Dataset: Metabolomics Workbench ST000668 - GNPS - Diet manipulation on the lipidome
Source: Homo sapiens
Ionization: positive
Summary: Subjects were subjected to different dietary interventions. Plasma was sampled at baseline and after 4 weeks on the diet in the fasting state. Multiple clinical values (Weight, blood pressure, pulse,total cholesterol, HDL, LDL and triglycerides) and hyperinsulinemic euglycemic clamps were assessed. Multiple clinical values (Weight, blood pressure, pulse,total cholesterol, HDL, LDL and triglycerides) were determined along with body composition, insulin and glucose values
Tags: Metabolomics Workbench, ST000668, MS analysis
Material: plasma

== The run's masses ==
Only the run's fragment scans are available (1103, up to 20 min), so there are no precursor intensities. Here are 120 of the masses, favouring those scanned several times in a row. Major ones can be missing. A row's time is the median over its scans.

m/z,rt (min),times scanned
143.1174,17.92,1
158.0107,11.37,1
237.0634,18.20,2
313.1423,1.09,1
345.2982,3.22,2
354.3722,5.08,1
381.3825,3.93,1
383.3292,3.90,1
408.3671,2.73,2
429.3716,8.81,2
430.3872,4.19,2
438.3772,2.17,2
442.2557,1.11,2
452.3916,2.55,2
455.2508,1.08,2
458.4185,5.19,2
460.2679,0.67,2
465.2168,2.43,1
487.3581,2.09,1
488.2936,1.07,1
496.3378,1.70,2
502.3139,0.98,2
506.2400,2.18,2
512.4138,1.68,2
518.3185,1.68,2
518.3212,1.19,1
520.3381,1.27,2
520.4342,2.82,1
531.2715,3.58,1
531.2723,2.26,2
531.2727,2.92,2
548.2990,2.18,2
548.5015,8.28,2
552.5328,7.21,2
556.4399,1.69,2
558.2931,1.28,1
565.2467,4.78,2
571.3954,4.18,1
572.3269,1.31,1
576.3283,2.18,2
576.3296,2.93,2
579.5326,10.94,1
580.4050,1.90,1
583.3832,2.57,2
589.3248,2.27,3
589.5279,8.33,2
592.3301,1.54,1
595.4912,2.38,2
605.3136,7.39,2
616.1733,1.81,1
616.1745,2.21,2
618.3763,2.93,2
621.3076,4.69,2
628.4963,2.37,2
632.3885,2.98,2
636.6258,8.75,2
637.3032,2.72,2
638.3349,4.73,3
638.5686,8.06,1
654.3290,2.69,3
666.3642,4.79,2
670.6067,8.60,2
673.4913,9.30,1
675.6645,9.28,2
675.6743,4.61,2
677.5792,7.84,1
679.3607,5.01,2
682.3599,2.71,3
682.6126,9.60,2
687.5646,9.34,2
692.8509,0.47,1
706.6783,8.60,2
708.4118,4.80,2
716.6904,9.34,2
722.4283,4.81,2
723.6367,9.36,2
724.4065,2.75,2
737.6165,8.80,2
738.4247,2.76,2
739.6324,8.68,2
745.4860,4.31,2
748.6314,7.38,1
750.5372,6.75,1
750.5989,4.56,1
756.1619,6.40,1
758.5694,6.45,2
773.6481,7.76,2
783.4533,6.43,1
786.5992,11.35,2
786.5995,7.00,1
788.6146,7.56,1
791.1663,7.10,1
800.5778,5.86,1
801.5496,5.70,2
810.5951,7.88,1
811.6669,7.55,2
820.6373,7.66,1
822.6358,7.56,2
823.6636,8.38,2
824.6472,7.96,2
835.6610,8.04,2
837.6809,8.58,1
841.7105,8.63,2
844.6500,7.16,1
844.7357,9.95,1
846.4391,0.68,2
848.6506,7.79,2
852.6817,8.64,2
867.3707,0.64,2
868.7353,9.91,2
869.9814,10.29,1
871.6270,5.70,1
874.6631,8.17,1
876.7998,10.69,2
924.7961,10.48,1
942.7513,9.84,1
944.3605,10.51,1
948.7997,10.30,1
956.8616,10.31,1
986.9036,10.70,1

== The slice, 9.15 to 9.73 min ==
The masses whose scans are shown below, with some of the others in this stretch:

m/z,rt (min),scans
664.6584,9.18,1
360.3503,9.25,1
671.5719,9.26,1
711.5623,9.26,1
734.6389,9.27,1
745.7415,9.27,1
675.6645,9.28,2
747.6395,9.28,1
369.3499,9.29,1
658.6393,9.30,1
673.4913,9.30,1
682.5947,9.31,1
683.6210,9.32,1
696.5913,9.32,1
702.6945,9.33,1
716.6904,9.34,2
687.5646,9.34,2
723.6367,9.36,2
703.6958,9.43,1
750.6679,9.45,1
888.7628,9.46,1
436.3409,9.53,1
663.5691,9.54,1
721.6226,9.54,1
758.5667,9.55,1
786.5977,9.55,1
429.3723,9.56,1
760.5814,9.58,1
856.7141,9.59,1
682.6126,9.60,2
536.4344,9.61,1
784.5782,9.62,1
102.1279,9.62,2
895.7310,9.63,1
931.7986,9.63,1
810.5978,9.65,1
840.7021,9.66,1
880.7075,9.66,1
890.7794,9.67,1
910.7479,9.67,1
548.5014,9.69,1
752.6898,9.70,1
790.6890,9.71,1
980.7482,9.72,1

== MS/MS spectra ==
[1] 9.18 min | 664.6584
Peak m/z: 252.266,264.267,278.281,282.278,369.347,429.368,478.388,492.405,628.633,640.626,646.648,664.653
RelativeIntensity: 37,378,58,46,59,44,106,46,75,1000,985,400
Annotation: [M+H]+ of Cer 18:1;O2/25:0, C43H85NO3 (rule-based lipid annotation). Double-bond positions are not determined.
Peak assignments:
  264.267 = C18H34N+
  282.278 = C18H36NO+
  646.648 = C43H84NO2+
  664.653 = precursor

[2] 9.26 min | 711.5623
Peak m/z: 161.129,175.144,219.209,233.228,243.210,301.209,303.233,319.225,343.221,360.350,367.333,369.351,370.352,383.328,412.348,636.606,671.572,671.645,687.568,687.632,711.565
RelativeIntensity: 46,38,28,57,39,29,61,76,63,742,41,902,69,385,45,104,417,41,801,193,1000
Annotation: Tentative composition C47H76NaO3+. A better scan would help confirm this.

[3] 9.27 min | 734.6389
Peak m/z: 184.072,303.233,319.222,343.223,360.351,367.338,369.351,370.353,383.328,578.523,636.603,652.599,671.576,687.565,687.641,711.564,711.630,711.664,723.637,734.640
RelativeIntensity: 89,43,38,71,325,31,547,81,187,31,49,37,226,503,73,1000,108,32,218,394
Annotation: Tentative composition C49H84NO3+. A better scan would help confirm this. Much of the strong signal is not assigned to this ion.

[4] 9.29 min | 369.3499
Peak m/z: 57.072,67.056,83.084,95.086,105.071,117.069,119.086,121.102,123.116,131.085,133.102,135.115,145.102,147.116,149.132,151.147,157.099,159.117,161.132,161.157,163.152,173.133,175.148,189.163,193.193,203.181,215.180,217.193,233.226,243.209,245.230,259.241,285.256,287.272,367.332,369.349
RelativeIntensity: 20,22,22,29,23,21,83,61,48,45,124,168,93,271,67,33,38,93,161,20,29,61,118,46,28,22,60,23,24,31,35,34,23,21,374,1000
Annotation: The ion is C27H45+. Estimated probability 1.00. Likely class: Steroids and steroid derivatives. May be an in-source fragment.
Peak assignments:
  95.086 = C7H11+
  117.069 = C9H9+
  119.086 = C9H11+
  123.116 = C9H15+
  131.085 = C10H11+
  133.102 = C10H13+
  145.102 = C11H13+
  147.116 = C11H15+
  149.132 = C11H17+
  151.147 = C11H19+
  159.117 = C12H15+
  161.132 = C12H17+
  173.133 = C13H17+
  175.148 = C13H19+
  189.163 = C14H21+
  215.180 = C16H23+
  233.226 = C17H29+
  259.241 = C19H31+
  285.256 = C21H33+
  287.272 = C21H35+
  369.349 = precursor

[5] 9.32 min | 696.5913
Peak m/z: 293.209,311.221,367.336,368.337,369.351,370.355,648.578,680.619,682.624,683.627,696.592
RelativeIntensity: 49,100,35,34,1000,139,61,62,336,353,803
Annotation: Likely the lipid CE 18:3;O2 (C45H74O4, [M+NH4]+). Estimated probability 0.73.
Peak assignments:
  293.209 = C18H29O3+
  311.221 = C18H31O4+
  369.351 = C27H45+
  696.592 = precursor

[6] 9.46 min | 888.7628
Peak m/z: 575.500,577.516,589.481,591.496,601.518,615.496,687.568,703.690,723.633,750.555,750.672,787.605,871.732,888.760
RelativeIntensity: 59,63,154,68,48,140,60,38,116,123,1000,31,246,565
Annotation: Tentative composition C55H102NO7+.
Peak assignments:
  575.500 = C37H67O4+
  577.516 = C37H69O4+
  589.481 = C37H65O5+
  591.496 = C37H67O5+
  601.518 = C39H69O4+
  615.496 = C39H67O5+
  871.732 = C55H99O7+
  888.760 = precursor

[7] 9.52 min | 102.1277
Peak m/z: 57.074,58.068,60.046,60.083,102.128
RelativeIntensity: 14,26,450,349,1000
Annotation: Tentative composition C6H16N+.

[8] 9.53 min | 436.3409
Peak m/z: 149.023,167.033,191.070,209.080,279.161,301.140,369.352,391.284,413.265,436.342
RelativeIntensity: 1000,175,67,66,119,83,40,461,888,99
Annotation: Likely formula C26H42O4 ([M+NH4]+, ion C26H46NO4+). Estimated probability 0.87. Likely class: Benzene and substituted derivatives. A better scan would help confirm this.
Peak assignments:
  149.023 = C8H5O3+
  191.070 = C11H11O3+
  209.080 = C11H13O4+
  391.284 = C24H39O4+
  436.342 = precursor
Ranked candidates for C26H42O4 [M+NH4]+:
  Dinonyl phthalate, CCCCCCCCCOC(=O)c1ccccc1C(=O)OCCCCCCCCC: 0.10
  Octyl decyl phthalate, CCCCCCCCCCOC(=O)c1ccccc1C(=O)OCCCCCCCC: 0.05
  1-O-heptyl 2-O-undecyl benzene-1,2-dicarboxylate, CCCCCCCCCCCOC(=O)c1ccccc1C(=O)OCCCCCCC: 0.03
  bis(2-ethylheptyl) benzene-1,2-dicarboxylate, CCCCCC(CC)COC(=O)c1ccccc1C(=O)OCC(CC)CCCCC: 0.03
  something else: 0.79

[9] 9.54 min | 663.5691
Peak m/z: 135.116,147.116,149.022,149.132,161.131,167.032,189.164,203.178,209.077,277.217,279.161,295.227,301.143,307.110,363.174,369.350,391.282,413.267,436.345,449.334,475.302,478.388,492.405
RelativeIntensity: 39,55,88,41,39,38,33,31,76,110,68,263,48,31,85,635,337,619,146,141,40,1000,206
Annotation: The ion is C45H75O3+. A better scan would help confirm this. Much of the strong signal is not assigned to this ion.

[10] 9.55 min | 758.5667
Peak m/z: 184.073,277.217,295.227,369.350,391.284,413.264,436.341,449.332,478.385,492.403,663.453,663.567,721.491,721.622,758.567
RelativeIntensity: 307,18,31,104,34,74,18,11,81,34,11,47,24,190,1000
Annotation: Fragments are those of a phosphatidylcholine. Mass fits PC 34:2, C42H80NO8P, as [M+H]+. Sum composition; the individual chains are not resolved.
Peak assignments:
  184.073 = C5H15NO4P+
  277.217 = C18H29O2+
  295.227 = C18H31O3+
  369.350 = C27H45+
  391.284 = C24H39O4+
  413.264 = C19H42O7P+
  436.341 = C26H46NO4+
  492.403 = C30H54NO4+
  758.567 = precursor

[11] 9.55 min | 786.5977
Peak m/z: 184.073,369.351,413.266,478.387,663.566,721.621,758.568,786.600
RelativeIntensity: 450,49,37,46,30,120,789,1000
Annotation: Level 3: PC 36:2 | C44H84NO8P | [M+H]+.
Peak assignments:
  184.073 = C5H15NO4P+
  369.351 = C27H45+
  478.387 = C29H52NO4+
  758.568 = C42H81NO8P+
  786.600 = precursor

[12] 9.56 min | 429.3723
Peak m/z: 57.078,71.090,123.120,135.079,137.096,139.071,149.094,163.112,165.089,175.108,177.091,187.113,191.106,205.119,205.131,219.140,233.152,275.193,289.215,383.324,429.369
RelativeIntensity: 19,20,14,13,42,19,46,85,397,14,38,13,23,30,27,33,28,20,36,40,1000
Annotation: The ion is C29H49O2+. A better scan would help confirm this.

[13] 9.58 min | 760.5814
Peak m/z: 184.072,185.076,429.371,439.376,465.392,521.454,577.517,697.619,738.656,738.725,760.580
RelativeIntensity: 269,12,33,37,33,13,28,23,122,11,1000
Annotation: PC 34:1, C42H82NO8P, [M+H]+; phosphatidylcholine by its class-specific fragments. Sum composition; the individual chains are not resolved.
Peak assignments:
  184.072 = C5H15NO4P+
  439.376 = C27H51O4+
  465.392 = C29H53O4+
  521.454 = C33H61O4+
  577.517 = C37H69O4+
  760.580 = precursor

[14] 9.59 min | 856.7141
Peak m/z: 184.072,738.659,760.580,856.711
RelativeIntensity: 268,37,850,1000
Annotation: Tentative composition C50H99NO7P+.

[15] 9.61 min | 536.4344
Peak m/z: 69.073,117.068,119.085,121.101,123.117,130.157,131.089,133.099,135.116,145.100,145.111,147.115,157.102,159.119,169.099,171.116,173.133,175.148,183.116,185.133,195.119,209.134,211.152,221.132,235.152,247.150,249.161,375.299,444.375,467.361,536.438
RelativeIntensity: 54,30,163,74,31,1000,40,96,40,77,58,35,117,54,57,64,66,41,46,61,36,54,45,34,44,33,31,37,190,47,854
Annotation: Small ions: 173.133 C13H17+, 171.116 C13H15+, 157.102 C12H13+, 145.100 C11H13+, 121.101 C9H13+, 119.085 C9H11+.

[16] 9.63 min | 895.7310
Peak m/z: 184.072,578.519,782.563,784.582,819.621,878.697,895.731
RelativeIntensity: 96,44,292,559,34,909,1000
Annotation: The ion is C55H100NaO7+. This ion alone may not settle the call.

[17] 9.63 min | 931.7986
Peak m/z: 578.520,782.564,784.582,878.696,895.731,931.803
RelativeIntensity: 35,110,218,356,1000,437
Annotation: Tentative composition C57H107N2O7+. This ion alone may not settle the call. Much of the strong signal is not assigned to this ion.

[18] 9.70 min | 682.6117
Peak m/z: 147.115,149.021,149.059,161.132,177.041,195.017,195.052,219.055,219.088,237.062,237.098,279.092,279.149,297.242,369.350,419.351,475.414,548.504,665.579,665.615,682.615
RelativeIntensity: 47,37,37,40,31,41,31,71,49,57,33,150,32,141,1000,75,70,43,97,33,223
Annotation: [M+NH4]+ of CE 18:2;O, C45H76O3. Estimated probability 0.93.
Peak assignments:
  297.242 = C18H33O3+
  369.350 = C27H45+
  419.351 = C27H47O3+
  475.414 = C31H55O3+
  548.504 = C35H66NO3+
  682.615 = precursor

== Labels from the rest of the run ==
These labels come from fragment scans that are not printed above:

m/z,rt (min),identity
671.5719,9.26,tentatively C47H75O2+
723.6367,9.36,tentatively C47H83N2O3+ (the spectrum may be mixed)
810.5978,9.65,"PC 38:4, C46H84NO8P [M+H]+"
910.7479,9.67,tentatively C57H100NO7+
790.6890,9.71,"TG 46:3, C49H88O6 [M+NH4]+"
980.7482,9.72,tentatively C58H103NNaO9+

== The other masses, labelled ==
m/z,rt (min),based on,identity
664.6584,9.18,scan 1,"Cer 18:1;O2/25:0, C43H85NO3 [M+H]+"
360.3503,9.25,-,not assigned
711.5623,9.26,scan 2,tentatively C47H76NaO3+
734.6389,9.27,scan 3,tentatively C49H84NO3+ (the spectrum may be mixed)
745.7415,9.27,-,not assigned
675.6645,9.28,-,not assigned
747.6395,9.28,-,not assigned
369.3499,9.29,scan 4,C27H45+
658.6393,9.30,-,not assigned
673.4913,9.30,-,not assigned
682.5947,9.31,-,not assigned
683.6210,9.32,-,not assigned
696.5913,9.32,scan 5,"likely CE 18:3;O2, C45H74O4 [M+NH4]+"
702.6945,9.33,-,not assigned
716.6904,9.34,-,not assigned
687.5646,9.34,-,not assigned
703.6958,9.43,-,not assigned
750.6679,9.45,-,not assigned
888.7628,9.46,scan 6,tentatively C55H102NO7+
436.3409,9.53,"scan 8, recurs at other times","probably C26H42O4 [M+NH4]+ (perhaps background, or a peak's tail)"
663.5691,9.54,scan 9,probably C45H75O3+ (the spectrum may be mixed)
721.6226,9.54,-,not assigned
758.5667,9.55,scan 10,"PC 34:2, C42H80NO8P [M+H]+"
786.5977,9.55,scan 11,"PC 36:2, C44H84NO8P [M+H]+"
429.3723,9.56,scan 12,probably C29H49O2+
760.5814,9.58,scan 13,"PC 34:1, C42H82NO8P [M+H]+"
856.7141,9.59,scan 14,tentatively C50H99NO7P+
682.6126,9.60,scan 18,"CE 18:2;O, C45H76O3 [M+NH4]+"
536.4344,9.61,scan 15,not assigned
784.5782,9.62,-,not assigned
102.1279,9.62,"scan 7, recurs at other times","tentatively C6H16N+ (perhaps background, or a peak's tail)"
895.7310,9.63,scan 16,probably C55H100NaO7+
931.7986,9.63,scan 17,tentatively C57H107N2O7+ (the spectrum may be mixed)
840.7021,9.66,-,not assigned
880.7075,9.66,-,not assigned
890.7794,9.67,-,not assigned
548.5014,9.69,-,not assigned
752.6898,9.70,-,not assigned